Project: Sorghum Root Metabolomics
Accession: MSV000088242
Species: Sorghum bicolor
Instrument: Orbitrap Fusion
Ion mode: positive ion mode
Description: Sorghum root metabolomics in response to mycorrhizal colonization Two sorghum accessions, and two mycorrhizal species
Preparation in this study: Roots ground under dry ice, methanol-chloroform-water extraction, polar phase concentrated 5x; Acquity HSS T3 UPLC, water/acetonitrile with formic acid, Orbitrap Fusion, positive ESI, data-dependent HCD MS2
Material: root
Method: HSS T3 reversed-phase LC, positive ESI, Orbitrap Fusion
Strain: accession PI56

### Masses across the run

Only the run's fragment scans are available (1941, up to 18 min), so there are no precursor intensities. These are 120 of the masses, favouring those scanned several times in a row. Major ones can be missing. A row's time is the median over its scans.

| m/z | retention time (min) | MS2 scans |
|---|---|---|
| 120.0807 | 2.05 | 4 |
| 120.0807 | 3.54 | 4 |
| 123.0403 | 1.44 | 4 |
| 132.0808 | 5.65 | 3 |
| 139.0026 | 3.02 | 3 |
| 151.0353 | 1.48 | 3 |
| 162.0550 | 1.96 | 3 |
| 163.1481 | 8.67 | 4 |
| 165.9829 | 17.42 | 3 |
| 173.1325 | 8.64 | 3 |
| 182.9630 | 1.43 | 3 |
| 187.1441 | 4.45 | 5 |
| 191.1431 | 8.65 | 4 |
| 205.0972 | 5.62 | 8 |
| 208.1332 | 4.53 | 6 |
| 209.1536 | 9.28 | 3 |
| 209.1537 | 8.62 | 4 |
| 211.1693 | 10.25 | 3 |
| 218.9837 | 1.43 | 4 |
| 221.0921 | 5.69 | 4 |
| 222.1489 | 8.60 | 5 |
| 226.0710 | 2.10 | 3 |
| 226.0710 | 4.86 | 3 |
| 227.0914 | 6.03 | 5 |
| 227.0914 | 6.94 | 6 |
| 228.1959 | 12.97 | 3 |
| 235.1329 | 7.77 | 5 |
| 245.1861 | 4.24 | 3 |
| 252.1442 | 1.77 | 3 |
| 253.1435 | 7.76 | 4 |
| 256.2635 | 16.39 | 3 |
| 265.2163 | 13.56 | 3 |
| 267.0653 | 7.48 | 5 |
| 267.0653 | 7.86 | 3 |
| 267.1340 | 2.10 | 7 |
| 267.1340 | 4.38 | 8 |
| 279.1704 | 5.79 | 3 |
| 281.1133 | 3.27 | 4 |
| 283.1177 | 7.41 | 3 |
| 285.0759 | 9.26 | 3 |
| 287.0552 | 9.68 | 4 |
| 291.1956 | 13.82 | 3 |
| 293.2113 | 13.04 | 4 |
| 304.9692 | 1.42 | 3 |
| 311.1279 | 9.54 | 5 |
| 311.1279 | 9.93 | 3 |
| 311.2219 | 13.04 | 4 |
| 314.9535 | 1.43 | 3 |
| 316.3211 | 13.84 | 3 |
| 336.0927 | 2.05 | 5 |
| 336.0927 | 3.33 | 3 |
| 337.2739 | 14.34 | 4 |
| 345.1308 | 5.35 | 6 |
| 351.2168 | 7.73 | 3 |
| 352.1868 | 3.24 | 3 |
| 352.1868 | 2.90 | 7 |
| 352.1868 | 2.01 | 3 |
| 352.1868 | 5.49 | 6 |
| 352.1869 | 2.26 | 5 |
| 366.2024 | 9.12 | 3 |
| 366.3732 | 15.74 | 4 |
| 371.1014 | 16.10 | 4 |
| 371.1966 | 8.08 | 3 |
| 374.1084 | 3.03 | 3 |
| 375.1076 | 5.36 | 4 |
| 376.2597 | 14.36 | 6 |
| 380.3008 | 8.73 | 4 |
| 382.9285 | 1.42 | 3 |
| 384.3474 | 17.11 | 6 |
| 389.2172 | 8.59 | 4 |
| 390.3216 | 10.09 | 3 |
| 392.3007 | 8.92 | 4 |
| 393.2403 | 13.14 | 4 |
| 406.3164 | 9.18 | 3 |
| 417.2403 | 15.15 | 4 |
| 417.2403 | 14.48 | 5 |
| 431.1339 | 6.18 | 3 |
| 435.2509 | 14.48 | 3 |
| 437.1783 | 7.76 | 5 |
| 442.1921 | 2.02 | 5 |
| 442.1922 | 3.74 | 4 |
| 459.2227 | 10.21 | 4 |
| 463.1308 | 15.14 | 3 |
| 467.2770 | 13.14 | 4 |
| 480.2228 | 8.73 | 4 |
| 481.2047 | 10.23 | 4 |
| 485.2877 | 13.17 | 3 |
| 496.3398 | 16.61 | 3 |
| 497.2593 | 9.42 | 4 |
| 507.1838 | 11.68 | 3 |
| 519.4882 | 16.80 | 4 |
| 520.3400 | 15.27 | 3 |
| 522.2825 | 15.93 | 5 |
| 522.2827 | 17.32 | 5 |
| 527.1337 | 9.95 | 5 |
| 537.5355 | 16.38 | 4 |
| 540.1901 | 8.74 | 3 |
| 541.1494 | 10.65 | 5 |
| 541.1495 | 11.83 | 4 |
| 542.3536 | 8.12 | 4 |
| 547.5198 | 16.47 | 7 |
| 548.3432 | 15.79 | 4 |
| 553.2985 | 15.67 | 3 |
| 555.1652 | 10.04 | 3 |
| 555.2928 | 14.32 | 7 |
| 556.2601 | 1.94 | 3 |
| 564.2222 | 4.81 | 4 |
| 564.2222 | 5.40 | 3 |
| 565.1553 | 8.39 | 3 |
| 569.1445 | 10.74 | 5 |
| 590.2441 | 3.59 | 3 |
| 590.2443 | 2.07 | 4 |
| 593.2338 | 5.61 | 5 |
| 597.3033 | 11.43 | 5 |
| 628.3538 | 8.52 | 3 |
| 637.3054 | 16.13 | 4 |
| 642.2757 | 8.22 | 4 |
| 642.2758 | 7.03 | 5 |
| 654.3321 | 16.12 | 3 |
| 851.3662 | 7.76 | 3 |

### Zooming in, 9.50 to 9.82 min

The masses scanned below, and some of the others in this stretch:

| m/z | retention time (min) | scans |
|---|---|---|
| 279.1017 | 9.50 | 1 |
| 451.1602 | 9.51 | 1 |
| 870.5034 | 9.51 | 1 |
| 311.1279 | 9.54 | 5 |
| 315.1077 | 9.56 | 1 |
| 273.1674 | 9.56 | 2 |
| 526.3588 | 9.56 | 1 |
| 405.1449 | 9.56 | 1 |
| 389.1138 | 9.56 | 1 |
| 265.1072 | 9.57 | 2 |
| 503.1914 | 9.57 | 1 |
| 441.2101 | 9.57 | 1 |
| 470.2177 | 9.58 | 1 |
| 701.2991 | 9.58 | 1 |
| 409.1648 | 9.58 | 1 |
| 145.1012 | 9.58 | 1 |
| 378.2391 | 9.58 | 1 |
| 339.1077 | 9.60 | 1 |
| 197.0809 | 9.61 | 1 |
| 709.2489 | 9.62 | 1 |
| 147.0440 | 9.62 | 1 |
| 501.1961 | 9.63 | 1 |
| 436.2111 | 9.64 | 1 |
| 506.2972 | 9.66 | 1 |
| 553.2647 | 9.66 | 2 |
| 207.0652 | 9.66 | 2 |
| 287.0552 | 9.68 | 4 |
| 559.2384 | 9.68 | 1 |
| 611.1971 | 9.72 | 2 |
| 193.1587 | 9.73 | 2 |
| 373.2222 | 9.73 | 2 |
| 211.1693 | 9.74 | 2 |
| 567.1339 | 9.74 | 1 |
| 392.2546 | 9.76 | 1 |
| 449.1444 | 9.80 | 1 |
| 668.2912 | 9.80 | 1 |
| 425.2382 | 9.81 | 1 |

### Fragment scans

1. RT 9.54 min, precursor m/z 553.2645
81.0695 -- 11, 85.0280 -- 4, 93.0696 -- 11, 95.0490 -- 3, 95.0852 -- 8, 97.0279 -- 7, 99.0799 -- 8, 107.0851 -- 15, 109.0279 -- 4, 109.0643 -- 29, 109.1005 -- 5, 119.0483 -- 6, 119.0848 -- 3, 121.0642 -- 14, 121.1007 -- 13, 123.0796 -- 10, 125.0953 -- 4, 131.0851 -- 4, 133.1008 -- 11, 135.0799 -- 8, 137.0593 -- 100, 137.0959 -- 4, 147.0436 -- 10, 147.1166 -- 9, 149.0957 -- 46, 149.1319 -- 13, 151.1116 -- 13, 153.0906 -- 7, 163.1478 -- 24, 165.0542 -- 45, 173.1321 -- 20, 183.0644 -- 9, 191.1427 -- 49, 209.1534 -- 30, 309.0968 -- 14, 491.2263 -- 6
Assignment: The ion is C28H41O11+.
Assigned peaks: 81.0695 C6H9+; 85.0280 C4H5O2+; 93.0696 C7H9+; 95.0852 C7H11+; 97.0279 C5H5O2+; 99.0799 C6H11O+; 107.0851 C8H11+; 109.0643 C7H9O+; 109.1005 C8H13+; 119.0483 C8H7O+; 121.0642 C8H9O+; 121.1007 C9H13+; 123.0796 C8H11O+; 125.0953 C8H13O+; 133.1008 C10H13+; 135.0799 C9H11O+; 137.0593 C8H9O2+; 137.0959 C9H13O+; 147.0436 C9H7O2+; 147.1166 C11H15+; 149.0957 C10H13O+; 149.1319 C11H17+; 151.1116 C10H15O+; 153.0906 C9H13O2+; 163.1478 C12H19+; 165.0542 C9H9O3+; 173.1321 C13H17+; 183.0644 C9H11O4+; 191.1427 C13H19O+; 209.1534 C13H21O2+; 309.0968 C15H17O7+; 491.2263 C26H35O9+

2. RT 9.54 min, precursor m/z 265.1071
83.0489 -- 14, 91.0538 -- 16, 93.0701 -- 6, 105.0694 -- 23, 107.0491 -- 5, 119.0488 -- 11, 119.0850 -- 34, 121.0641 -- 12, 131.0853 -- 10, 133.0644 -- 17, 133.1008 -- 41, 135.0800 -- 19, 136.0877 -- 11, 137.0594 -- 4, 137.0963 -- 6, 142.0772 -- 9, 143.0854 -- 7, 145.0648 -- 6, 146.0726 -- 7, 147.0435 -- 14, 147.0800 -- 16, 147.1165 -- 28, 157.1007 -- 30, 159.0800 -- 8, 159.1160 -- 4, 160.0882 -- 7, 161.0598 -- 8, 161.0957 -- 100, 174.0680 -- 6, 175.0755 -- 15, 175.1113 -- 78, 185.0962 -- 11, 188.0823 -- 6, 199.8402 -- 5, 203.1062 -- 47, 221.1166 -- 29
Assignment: The ion is C14H17O5+.
Assigned peaks: 83.0489 C5H7O+; 91.0538 C7H7+; 93.0701 C7H9+; 105.0694 C8H9+; 107.0491 C7H7O+; 119.0488 C8H7O+; 119.0850 C9H11+; 121.0641 C8H9O+; 131.0853 C10H11+; 133.0644 C9H9O+; 133.1008 C10H13+; 135.0800 C9H11O+; 136.0877 C9H12O+•; 137.0594 C8H9O2+; 137.0963 C9H13O+; 143.0854 C11H11+; 145.0648 C10H9O+; 147.0435 C9H7O2+; 147.0800 C10H11O+; 147.1165 C11H15+; 157.1007 C12H13+; 159.0800 C11H11O+; 159.1160 C12H15+; 161.0598 C10H9O2+; 161.0957 C11H13O+; 175.0755 C11H11O2+; 175.1113 C12H15O+; 185.0962 C13H13O+; 203.1062 C13H15O2+; 221.1166 C13H17O3+

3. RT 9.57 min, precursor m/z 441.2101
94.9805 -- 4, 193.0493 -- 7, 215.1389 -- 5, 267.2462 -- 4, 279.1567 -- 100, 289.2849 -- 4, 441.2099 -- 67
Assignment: C20H34NaO9+; most likely C20H34O9 as [M+Na]+. No structure assigned. Another ion of the same compound would help confirm this.
Assigned peaks: 193.0493 C10H9O4+; 279.1567 C14H24NaO4+; 441.2099 C20H34NaO9+ (precursor)

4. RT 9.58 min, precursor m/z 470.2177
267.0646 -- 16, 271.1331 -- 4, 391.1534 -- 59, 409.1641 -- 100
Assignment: Best formula C26H31NO7 as [M+H]+; not identified further.
Assigned peaks: 267.0646 C16H11O4+; 391.1534 C24H23O5+; 409.1641 C24H25O6+

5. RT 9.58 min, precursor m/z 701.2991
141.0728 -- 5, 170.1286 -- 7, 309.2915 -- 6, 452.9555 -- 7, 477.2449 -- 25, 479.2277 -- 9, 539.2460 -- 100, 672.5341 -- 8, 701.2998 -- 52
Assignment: C31H50NaO16+; most likely C31H50O16 as [M+Na]+. No structure assigned.
Assigned peaks: 477.2449 C24H38NaO8+; 701.2998 C31H50NaO16+ (precursor)

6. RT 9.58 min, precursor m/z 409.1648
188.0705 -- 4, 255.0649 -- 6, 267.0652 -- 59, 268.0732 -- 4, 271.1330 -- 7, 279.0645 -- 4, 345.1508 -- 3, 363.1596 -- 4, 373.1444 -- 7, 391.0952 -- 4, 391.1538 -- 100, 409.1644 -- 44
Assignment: The ion is C24H25O6+.
Assigned peaks: 255.0649 C15H11O4+; 267.0652 C16H11O4+; 279.0645 C17H11O4+; 391.1538 C24H23O5+; 409.1644 C24H25O6+ (precursor)

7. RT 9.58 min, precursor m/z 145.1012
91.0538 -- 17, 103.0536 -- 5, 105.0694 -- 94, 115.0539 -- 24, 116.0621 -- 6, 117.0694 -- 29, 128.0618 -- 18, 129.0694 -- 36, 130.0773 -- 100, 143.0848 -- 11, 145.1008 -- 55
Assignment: The ion is C11H13+.
Assigned peaks: 91.0538 C7H7+; 103.0536 C8H7+; 105.0694 C8H9+; 115.0539 C9H7+; 117.0694 C9H9+; 129.0694 C10H9+; 130.0773 C10H10+•; 145.1008 C11H13+ (precursor)

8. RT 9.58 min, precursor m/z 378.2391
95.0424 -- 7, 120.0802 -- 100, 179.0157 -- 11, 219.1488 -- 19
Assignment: Ion formula probably C20H32N3O4+.
Chance of each structure for C20H31N3O4 [M+H]+: Leu-Phe-Val, CC(C)CC(N)C(=O)NC(Cc1ccccc1)C(=O)NC(C(=O)O)C(C)C (0.05); Phe-Leu-Val, CC(C)CC(NC(=O)C(N)Cc1ccccc1)C(=O)NC(C(=O)O)C(C)C (0.04); COC(=O)C(NC(=O)C(Cc1ccccc1)NC(=O)C(N)C(C)C)C(C)C (in silico) (0.03); none of these (0.88)
Assigned peaks: 120.0802 C8H10N+; 219.1488 C13H19N2O+

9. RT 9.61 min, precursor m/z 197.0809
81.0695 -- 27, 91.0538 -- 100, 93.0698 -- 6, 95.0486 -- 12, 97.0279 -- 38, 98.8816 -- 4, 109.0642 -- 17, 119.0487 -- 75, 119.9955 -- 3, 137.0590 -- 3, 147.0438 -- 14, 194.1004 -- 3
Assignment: C10H13O4+; most likely C10H12O4 as [M+H]+. No structure assigned.
Assigned peaks: 81.0695 C6H9+; 91.0538 C7H7+; 93.0698 C7H9+; 95.0486 C6H7O+; 97.0279 C5H5O2+; 109.0642 C7H9O+; 119.0487 C8H7O+; 147.0438 C9H7O2+

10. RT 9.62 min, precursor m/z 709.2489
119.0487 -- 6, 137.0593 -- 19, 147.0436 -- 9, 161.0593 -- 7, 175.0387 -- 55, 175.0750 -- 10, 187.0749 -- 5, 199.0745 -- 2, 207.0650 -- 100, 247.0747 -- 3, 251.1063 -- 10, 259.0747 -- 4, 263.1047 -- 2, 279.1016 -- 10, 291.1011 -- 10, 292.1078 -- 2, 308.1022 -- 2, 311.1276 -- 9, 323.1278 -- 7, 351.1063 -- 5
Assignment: The ion is C37H41O14+. Class: 2-arylbenzofuran flavonoids.
Assigned peaks: 119.0487 C8H7O+; 137.0593 C8H9O2+; 147.0436 C9H7O2+; 161.0593 C10H9O2+; 175.0387 C10H7O3+; 175.0750 C11H11O2+; 187.0749 C12H11O2+; 207.0650 C11H11O4+; 251.1063 C17H15O2+; 279.1016 C18H15O3+; 291.1011 C19H15O3+; 311.1276 C19H19O4+; 351.1063 C17H19O8+

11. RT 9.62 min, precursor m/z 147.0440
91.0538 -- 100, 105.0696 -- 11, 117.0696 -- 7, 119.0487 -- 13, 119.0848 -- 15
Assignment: The ion is C9H7O2+. May be an in-source fragment.
Assigned peaks: 91.0538 C7H7+; 119.0487 C8H7O+

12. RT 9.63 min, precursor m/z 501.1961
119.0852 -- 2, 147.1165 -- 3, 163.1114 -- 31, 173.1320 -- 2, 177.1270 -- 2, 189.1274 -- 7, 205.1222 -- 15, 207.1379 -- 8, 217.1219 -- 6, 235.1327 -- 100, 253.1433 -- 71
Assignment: The ion is C23H33O12+.
Assigned peaks: 163.1114 C11H15O+; 189.1274 C13H17O+; 205.1222 C13H17O2+; 207.1379 C13H19O2+; 217.1219 C14H17O2+; 235.1327 C14H19O3+; 253.1433 C14H21O4+

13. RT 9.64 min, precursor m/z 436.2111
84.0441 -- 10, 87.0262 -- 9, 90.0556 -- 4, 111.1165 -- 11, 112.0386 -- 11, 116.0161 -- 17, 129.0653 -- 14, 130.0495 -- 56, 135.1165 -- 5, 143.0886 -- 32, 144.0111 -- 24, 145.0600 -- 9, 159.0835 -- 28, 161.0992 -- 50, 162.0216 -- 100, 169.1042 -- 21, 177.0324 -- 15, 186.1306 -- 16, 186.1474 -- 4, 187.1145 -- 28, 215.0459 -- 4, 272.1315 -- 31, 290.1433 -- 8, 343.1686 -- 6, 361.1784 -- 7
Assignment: C18H34N3O7S+; most likely C18H33N3O7S as [M+H]+. No structure assigned. Class: Carboxylic acids and derivatives.
Assigned peaks: 84.0441 C4H6NO+; 87.0262 C4H7S+; 111.1165 C8H15+; 112.0386 C5H6NO2+; 116.0161 C4H6NOS+; 129.0653 C5H9N2O2+; 130.0495 C5H8NO3+; 135.1165 C10H15+; 143.0886 C8H15S+; 144.0111 C5H6NO2S+; 145.0600 C5H9N2O3+; 159.0835 C8H15OS+; 161.0992 C8H17OS+; 162.0216 C5H8NO3S+; 169.1042 C10H17S+; 186.1306 C10H20NS+; 187.1145 C10H19OS+; 272.1315 C13H22NO3S+; 361.1784 C16H29N2O5S+

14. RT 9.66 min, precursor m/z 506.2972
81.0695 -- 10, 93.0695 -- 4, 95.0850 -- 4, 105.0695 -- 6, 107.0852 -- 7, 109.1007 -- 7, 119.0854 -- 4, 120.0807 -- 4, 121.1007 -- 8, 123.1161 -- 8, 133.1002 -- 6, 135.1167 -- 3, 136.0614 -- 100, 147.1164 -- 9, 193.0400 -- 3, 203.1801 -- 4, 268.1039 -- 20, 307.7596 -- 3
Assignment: The ion is C25H40N5O6+.
Assigned peaks: 81.0695 C6H9+; 105.0695 C8H9+; 107.0852 C8H11+; 109.1007 C8H13+; 119.0854 C9H11+; 120.0807 C8H10N+; 121.1007 C9H13+; 123.1161 C9H15+; 133.1002 C10H13+; 136.0614 C5H6N5+; 147.1164 C11H15+; 268.1039 C10H14N5O4+

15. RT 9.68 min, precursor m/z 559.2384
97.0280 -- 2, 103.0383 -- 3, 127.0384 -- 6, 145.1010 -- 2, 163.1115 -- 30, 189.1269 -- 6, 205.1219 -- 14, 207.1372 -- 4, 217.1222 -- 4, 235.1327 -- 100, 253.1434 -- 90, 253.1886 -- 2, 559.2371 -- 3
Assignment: The ion is C26H39O13+.
Assigned peaks: 127.0384 C6H7O3+; 163.1115 C11H15O+; 189.1269 C13H17O+; 205.1219 C13H17O2+; 207.1372 C13H19O2+; 217.1222 C14H17O2+; 235.1327 C14H19O3+; 253.1434 C14H21O4+; 559.2371 C26H39O13+ (precursor)

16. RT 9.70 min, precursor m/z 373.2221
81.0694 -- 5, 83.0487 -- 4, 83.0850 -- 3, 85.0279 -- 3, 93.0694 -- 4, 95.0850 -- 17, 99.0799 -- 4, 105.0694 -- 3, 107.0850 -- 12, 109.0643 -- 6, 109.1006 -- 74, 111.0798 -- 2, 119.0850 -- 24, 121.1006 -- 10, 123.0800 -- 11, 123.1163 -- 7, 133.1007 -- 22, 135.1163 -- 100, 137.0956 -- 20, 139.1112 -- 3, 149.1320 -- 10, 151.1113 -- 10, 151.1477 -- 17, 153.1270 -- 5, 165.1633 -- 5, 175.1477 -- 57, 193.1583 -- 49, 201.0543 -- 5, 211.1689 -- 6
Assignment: C19H33O7+; most likely C19H32O7 as [M+H]+. No structure assigned. Class: Fatty Acyls.
Chance of each structure for C19H32O7 [M+H]+: CC1=CC(=O)CC(C)(C)C1CCC(C)OC1OC(CO)C(O)C(O)C1O (0.12); none of these (0.88)
Assigned peaks: 81.0694 C6H9+; 83.0487 C5H7O+; 95.0850 C7H11+; 107.0850 C8H11+; 109.0643 C7H9O+; 109.1006 C8H13+; 119.0850 C9H11+; 121.1006 C9H13+; 123.0800 C8H11O+; 123.1163 C9H15+; 133.1007 C10H13+; 135.1163 C10H15+; 137.0956 C9H13O+; 149.1320 C11H17+; 151.1113 C10H15O+; 151.1477 C11H19+; 153.1270 C10H17O+; 165.1633 C12H21+; 175.1477 C13H19+; 193.1583 C13H21O+; 201.0543 C12H9O3+; 211.1689 C13H23O2+

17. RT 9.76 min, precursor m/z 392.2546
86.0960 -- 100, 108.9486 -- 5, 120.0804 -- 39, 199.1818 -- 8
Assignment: The ion is C21H34N3O4+.
Chance of each structure for C21H33N3O4 [M+H]+: Leu-Leu-Phe, CC(C)CC(N)C(=O)NC(CC(C)C)C(=O)NC(Cc1ccccc1)C(=O)O (0.13); Leu-Phe-Leu, CC(C)CC(N)C(=O)NC(Cc1ccccc1)C(=O)NC(CC(C)C)C(=O)O (0.05); Ile-Phe-Leu, CCC(C)C(N)C(=O)NC(Cc1ccccc1)C(=O)NC(CC(C)C)C(=O)O (0.05); Ile-Phe-Ile, CCC(C)C(N)C(=O)NC(Cc1ccccc1)C(=O)NC(C(=O)O)C(C)CC (0.03); none of these (0.74)
Assigned peaks: 86.0960 C5H12N+; 120.0804 C8H10N+

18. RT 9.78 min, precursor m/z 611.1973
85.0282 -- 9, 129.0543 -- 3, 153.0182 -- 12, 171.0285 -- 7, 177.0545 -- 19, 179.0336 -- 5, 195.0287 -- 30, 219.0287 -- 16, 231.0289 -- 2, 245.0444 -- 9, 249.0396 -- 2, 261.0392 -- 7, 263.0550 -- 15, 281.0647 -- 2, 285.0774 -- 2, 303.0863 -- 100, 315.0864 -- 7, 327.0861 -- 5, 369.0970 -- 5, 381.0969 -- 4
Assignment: The ion is C28H35O15+.

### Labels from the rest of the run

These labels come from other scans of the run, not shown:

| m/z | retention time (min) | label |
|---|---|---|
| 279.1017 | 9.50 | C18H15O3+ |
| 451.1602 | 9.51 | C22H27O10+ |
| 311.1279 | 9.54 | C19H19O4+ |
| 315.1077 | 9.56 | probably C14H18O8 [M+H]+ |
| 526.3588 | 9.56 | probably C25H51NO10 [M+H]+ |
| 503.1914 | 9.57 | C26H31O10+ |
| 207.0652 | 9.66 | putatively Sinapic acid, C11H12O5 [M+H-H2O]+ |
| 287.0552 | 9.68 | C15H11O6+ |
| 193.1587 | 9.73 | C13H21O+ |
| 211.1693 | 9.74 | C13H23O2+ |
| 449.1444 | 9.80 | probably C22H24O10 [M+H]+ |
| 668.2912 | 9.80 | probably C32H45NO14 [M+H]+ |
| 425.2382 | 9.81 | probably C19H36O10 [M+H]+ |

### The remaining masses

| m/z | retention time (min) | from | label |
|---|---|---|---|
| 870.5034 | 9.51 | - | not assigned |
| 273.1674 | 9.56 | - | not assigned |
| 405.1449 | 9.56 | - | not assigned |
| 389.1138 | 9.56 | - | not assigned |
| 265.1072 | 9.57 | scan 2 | C14H17O5+ |
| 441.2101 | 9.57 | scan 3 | probably C20H34O9 [M+Na]+ |
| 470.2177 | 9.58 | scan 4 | probably C26H31NO7 [M+H]+ |
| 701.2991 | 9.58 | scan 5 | probably C31H50O16 [M+Na]+ |
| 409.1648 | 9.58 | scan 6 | C24H25O6+ |
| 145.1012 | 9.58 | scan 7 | C11H13+ |
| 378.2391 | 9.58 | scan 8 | tentatively C20H32N3O4+ |
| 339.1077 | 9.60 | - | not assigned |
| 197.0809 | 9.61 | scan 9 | probably C10H12O4 [M+H]+ |
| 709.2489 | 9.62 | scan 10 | C37H41O14+ |
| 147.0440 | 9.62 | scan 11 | C9H7O2+ |
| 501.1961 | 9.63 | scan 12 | C23H33O12+ |
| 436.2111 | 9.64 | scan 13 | probably C18H33N3O7S [M+H]+ |
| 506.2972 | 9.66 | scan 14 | C25H40N5O6+ |
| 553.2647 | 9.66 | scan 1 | C28H41O11+ |
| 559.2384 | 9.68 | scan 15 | C26H39O13+ |
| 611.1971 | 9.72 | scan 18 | probably C28H35O15+ |
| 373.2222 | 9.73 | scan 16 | probably C19H32O7 [M+H]+ |
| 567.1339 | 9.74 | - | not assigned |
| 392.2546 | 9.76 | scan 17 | C21H34N3O4+ |